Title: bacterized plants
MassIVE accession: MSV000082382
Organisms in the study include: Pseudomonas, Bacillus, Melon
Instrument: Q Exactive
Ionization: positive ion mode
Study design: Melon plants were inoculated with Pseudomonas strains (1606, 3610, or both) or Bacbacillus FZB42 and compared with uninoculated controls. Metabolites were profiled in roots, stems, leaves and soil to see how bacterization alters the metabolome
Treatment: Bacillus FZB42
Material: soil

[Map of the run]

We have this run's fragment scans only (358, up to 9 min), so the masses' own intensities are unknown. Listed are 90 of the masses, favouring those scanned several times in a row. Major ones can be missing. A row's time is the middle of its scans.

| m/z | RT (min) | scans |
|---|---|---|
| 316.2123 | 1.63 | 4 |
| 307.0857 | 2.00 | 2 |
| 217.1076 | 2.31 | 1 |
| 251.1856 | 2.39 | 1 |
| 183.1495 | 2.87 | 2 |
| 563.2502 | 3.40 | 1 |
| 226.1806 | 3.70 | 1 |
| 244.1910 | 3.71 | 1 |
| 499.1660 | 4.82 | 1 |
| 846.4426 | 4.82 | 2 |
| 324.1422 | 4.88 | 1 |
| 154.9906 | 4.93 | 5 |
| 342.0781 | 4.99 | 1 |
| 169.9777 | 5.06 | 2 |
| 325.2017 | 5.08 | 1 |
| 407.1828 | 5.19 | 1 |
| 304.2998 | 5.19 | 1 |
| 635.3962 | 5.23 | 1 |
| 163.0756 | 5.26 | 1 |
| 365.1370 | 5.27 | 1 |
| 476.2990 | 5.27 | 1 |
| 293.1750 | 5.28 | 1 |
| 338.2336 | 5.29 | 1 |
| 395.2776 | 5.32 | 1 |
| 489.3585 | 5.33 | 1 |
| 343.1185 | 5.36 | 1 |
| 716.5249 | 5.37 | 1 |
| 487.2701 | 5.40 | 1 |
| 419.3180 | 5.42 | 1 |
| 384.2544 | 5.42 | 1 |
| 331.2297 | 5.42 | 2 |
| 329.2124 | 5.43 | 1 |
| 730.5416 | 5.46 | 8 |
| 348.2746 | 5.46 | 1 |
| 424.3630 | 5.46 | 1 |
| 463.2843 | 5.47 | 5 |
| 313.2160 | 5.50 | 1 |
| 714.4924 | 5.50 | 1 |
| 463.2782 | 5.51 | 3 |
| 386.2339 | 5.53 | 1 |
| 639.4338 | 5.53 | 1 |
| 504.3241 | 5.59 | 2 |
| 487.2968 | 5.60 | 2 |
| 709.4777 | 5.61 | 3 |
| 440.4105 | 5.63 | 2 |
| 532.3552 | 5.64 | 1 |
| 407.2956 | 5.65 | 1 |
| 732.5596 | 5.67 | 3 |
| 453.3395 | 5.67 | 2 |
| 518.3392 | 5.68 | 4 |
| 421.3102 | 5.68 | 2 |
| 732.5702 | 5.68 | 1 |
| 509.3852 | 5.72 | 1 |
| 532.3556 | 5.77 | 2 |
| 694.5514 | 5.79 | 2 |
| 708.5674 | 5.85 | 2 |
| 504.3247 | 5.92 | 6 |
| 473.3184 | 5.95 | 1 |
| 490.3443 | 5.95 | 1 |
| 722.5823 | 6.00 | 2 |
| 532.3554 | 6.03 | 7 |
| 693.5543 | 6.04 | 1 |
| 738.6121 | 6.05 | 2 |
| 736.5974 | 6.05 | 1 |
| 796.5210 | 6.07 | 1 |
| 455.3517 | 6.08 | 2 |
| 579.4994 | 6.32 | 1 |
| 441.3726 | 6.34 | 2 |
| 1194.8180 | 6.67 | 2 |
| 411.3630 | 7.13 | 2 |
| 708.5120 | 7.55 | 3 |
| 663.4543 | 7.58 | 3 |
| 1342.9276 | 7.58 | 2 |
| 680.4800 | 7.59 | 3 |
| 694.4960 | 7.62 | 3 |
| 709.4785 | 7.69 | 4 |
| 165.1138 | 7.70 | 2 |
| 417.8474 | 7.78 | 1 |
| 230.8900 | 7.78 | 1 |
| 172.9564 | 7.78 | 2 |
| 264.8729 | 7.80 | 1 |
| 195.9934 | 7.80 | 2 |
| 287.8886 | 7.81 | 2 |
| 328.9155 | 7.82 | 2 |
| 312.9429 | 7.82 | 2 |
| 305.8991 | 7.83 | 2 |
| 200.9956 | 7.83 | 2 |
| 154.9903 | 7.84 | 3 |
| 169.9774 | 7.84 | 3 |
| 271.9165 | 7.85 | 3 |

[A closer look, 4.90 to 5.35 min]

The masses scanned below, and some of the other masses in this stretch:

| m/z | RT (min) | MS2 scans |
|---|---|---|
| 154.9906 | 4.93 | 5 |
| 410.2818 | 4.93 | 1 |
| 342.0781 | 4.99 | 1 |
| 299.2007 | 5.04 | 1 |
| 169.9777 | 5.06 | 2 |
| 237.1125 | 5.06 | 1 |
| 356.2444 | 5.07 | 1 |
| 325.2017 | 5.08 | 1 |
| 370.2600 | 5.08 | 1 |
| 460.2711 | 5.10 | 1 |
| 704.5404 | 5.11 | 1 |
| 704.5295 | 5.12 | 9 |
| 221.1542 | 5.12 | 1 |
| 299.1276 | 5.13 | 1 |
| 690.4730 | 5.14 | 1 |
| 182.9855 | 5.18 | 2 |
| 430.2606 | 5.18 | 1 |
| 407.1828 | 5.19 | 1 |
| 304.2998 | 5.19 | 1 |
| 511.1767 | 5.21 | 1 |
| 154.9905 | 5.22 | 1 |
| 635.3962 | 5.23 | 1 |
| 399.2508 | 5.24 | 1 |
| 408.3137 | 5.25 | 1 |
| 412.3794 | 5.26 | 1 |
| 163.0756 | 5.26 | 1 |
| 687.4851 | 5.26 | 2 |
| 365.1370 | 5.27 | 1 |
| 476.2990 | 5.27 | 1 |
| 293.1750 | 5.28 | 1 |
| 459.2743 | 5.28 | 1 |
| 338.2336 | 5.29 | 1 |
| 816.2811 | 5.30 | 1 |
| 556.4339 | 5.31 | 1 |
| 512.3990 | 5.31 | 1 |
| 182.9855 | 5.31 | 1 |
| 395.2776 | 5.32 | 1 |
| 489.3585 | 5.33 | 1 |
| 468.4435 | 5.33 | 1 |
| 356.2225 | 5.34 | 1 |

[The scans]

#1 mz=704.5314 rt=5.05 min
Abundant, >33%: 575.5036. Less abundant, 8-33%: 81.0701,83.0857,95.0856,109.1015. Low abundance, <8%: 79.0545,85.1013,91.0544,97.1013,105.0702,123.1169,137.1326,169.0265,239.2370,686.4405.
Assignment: Tentatively CCCCCC=CCC=CCCCCCCCC(=O)OC(COC(=O)CCCCCCCCCCCCCCC)COP(=O)(O)OC or a related isomer (C38H71O8P, [M+NH4]+).
Peak formulas, by exact mass:
575.5036 C37H67O4+
169.0265 C4H10O5P+
123.1169 C9H15+
109.1015 C8H13+
95.0856 C7H11+
85.1013 C6H13+
83.0857 C6H11+
81.0701 C6H9+

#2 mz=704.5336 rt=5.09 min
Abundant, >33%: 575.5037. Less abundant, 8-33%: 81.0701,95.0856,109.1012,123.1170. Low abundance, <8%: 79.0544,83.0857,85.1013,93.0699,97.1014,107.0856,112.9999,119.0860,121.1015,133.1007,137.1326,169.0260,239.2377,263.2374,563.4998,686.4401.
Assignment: Best ion formula, uncertain: C38H74NO10+. This spectrum alone may not be enough to confirm it.
Peak formulas, by exact mass:
575.5037 C37H67O4+
137.1326 C10H17+
123.1170 C9H15+
121.1015 C9H13+
109.1012 C8H13+
107.0856 C8H11+
97.1014 C7H13+
95.0856 C7H11+
93.0699 C7H9+
85.1013 C6H13+
83.0857 C6H11+
81.0701 C6H9+
79.0544 C6H7+

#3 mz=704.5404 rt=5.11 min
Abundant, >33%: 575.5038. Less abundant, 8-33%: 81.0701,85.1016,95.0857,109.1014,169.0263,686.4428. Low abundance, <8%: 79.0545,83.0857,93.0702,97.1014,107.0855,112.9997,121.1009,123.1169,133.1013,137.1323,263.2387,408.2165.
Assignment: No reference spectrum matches. No confident formula. By mass alone: 123.1169 C9H15+, 109.1014 C8H13+, 97.1014 C7H13+, 95.0857 C7H11+, 93.0702 C7H9+, 85.1016 C6H13+, 83.0857 C6H11+, 81.0701 C6H9+.

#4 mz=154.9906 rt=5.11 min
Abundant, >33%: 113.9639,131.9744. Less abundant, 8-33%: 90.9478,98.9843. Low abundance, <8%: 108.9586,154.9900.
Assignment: Likely inorganic or metal-containing ion.

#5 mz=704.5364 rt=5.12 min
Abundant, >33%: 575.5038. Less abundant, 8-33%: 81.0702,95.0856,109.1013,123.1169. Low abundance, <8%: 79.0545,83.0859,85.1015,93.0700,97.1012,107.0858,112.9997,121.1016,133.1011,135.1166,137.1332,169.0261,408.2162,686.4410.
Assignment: Best ion formula, uncertain: C38H74NO10+. This spectrum alone may not be enough to confirm it.
Peak formulas, by exact mass:
575.5038 C37H67O4+
123.1169 C9H15+
121.1016 C9H13+
109.1013 C8H13+
107.0858 C8H11+
97.1012 C7H13+
95.0856 C7H11+
93.0700 C7H9+
85.1015 C6H13+
83.0859 C6H11+
81.0702 C6H9+
79.0545 C6H7+

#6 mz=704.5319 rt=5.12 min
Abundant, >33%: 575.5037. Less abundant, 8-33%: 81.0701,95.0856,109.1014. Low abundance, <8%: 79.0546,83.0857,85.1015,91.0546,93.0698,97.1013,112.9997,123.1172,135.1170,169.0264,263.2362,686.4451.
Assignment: Tentatively CCCCCC=CCC=CCCCCCCCC(=O)OC(COC(=O)CCCCCCCCCCCCCCC)COP(=O)(O)OC or a related isomer (C38H71O8P, [M+NH4]+).
Peak formulas, by exact mass:
575.5037 C37H67O4+
169.0264 C4H10O5P+
123.1172 C9H15+
109.1014 C8H13+
97.1013 C7H13+
95.0856 C7H11+
85.1015 C6H13+
83.0857 C6H11+
81.0701 C6H9+

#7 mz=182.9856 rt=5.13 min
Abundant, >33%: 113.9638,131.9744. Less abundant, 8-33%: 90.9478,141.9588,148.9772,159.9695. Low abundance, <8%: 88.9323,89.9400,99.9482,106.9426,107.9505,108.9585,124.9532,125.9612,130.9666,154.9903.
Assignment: Likely inorganic or metal-containing ion.

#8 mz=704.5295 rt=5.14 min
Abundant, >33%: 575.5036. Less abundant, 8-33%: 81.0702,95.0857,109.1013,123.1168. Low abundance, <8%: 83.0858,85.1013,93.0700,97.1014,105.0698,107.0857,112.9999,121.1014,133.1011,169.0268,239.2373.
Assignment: Tentatively CCCCCC=CCC=CCCCCCCCC(=O)OC(COC(=O)CCCCCCCCCCCCCCC)COP(=O)(O)OC or a related isomer (C38H71O8P, [M+NH4]+). Likely class: Glycerophospholipids.
Peak formulas, by exact mass:
575.5036 C37H67O4+
239.2373 C16H31O+
169.0268 C4H10O5P+
123.1168 C9H15+
121.1014 C9H13+
109.1013 C8H13+
97.1014 C7H13+
95.0857 C7H11+
93.0700 C7H9+
85.1013 C6H13+
83.0858 C6H11+
81.0702 C6H9+

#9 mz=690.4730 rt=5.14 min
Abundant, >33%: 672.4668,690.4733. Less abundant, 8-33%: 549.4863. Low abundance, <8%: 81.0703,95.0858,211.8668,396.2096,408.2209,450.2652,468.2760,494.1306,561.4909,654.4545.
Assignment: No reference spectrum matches. No confident formula. Neutral losses: 2 H2O to 654.4545. By mass alone: 95.0858 C7H11+, 81.0703 C6H9+.

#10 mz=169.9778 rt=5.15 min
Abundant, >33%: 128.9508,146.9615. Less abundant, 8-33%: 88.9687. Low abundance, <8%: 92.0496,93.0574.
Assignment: Likely inorganic or metal-containing ion.

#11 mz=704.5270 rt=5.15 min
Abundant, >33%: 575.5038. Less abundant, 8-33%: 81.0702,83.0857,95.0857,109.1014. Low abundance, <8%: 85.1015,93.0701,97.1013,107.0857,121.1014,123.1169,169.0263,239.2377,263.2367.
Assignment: Tentatively CCCCCC=CCC=CCCCCCCCC(=O)OC(COC(=O)CCCCCCCCCCCCCCC)COP(=O)(O)OC or a related isomer (C38H71O8P, [M+NH4]+). Likely class: Glycerophospholipids.
Peak formulas, by exact mass:
575.5038 C37H67O4+
169.0263 C4H10O5P+
123.1169 C9H15+
121.1014 C9H13+
109.1014 C8H13+
97.1013 C7H13+
95.0857 C7H11+
93.0701 C7H9+
85.1015 C6H13+
83.0857 C6H11+
81.0702 C6H9+

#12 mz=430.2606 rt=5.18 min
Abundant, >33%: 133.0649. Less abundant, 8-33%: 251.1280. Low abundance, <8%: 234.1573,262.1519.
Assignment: Best ion formula, uncertain: C25H36NO5+.
Peak formulas, by exact mass:
251.1280 C14H19O4+
133.0649 C9H9O+

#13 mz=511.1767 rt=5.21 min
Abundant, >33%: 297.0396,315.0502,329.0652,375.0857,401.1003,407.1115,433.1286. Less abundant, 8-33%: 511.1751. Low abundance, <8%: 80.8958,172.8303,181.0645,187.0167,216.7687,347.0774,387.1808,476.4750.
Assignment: C31H27O7+; most likely C31H26O7 as [M+H]+. No structure assigned.
Peak formulas, by exact mass:
511.1751 precursor
433.1286 C25H21O7+
407.1115 C23H19O7+
401.1003 C24H17O6+
375.0857 C22H15O6+
329.0652 C17H13O7+
315.0502 C16H11O7+
297.0396 C16H9O6+
181.0645 C13H9O+

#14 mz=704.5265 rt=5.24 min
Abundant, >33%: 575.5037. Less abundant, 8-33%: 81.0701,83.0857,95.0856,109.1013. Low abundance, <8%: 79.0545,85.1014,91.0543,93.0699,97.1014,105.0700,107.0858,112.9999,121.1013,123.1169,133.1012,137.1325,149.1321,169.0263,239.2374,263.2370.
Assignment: Tentatively CCCCCC=CCC=CCCCCCCCC(=O)OC(COC(=O)CCCCCCCCCCCCCCC)COP(=O)(O)OC or a related isomer (C38H71O8P, [M+NH4]+).
Peak formulas, by exact mass:
575.5037 C37H67O4+
169.0263 C4H10O5P+
123.1169 C9H15+
121.1013 C9H13+
109.1013 C8H13+
97.1014 C7H13+
95.0856 C7H11+
93.0699 C7H9+
85.1014 C6H13+
83.0857 C6H11+
81.0701 C6H9+

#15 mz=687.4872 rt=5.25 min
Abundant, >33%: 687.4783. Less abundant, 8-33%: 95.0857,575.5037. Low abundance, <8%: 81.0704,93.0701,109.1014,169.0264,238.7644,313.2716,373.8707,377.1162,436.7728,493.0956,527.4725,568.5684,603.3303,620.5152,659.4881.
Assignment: Best ion formula, uncertain: C38H70O8P+. The selected precursor is its M+2 isotope peak.

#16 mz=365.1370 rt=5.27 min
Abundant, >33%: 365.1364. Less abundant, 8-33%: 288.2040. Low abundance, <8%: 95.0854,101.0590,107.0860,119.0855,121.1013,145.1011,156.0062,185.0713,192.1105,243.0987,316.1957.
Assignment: Best ion formula, uncertain: C20H22NaO5+. This ion alone may not settle the call.

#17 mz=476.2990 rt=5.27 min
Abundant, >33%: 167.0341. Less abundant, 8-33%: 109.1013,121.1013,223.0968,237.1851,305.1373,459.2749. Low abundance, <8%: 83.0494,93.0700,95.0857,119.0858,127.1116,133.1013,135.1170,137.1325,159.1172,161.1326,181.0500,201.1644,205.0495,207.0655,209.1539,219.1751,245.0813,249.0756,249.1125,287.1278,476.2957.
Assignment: Best ion formula, uncertain: C27H42NO6+.
Peak formulas, by exact mass:
476.2957 precursor
459.2749 C27H39O6+
305.1373 C17H21O5+
287.1278 C17H19O4+
237.1851 C15H25O2+
223.0968 C12H15O4+
209.1539 C13H21O2+
205.0495 C11H9O4+
201.1644 C15H21+
167.0341 C8H7O4+
127.1116 C8H15O+
121.1013 C9H13+
109.1013 C8H13+

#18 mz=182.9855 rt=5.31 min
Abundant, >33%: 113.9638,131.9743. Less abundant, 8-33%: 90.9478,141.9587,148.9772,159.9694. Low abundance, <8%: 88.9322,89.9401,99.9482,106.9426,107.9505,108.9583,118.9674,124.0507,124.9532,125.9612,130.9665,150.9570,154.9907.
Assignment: Likely inorganic or metal-containing ion.

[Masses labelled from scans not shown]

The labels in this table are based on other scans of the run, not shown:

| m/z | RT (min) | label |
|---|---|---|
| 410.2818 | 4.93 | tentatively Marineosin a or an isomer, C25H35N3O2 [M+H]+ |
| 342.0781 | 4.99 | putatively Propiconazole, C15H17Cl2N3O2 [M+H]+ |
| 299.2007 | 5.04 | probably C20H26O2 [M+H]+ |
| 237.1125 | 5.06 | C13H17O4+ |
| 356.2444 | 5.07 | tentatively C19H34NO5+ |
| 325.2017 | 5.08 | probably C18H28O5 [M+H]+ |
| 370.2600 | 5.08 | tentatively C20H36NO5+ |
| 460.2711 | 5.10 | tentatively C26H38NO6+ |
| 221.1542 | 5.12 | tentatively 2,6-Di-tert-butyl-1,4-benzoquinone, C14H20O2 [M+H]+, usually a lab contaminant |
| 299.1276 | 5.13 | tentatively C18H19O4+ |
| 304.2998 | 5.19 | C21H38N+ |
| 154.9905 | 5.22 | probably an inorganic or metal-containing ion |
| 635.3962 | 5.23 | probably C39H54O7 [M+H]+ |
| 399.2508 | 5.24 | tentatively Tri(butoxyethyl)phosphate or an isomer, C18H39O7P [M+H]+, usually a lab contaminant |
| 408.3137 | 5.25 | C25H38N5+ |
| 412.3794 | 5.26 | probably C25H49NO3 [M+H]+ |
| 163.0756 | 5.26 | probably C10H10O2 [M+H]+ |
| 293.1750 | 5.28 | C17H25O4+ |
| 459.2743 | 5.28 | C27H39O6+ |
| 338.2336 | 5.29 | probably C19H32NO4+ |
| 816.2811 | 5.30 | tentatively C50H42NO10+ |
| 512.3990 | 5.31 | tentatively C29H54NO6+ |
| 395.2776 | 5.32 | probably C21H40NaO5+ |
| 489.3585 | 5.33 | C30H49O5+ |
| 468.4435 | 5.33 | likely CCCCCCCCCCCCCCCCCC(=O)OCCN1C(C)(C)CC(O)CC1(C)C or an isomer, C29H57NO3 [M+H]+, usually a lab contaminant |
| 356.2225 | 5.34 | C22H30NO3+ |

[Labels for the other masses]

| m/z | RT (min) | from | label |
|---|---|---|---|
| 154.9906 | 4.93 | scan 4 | probably an inorganic or metal-containing ion |
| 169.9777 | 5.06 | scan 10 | probably an inorganic or metal-containing ion |
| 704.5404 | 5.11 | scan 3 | unassigned |
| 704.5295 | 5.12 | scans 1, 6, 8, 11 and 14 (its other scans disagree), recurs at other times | tentatively CCCCCC=CCC=CCCCCCCCC(=O)OC(COC(=O)CCCCCCCCCCCCCCC)COP(=O)(O)OC or an isomer, C38H71O8P [M+NH4]+ (perhaps background, or a peak's tail) |
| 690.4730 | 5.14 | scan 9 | unassigned |
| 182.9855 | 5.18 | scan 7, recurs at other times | probably an inorganic or metal-containing ion (perhaps background, or a peak's tail) |
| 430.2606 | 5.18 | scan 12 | tentatively C25H36NO5+ |
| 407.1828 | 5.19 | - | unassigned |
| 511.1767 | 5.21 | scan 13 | probably C31H26O7 [M+H]+ |
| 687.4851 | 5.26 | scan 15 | perhaps an isotope peak of C38H70O8P+ |
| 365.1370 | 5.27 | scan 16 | tentatively C20H22NaO5+ |
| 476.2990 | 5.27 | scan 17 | tentatively C27H42NO6+ |
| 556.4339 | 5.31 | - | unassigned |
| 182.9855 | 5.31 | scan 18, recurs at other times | probably an inorganic or metal-containing ion (perhaps background, or a peak's tail) |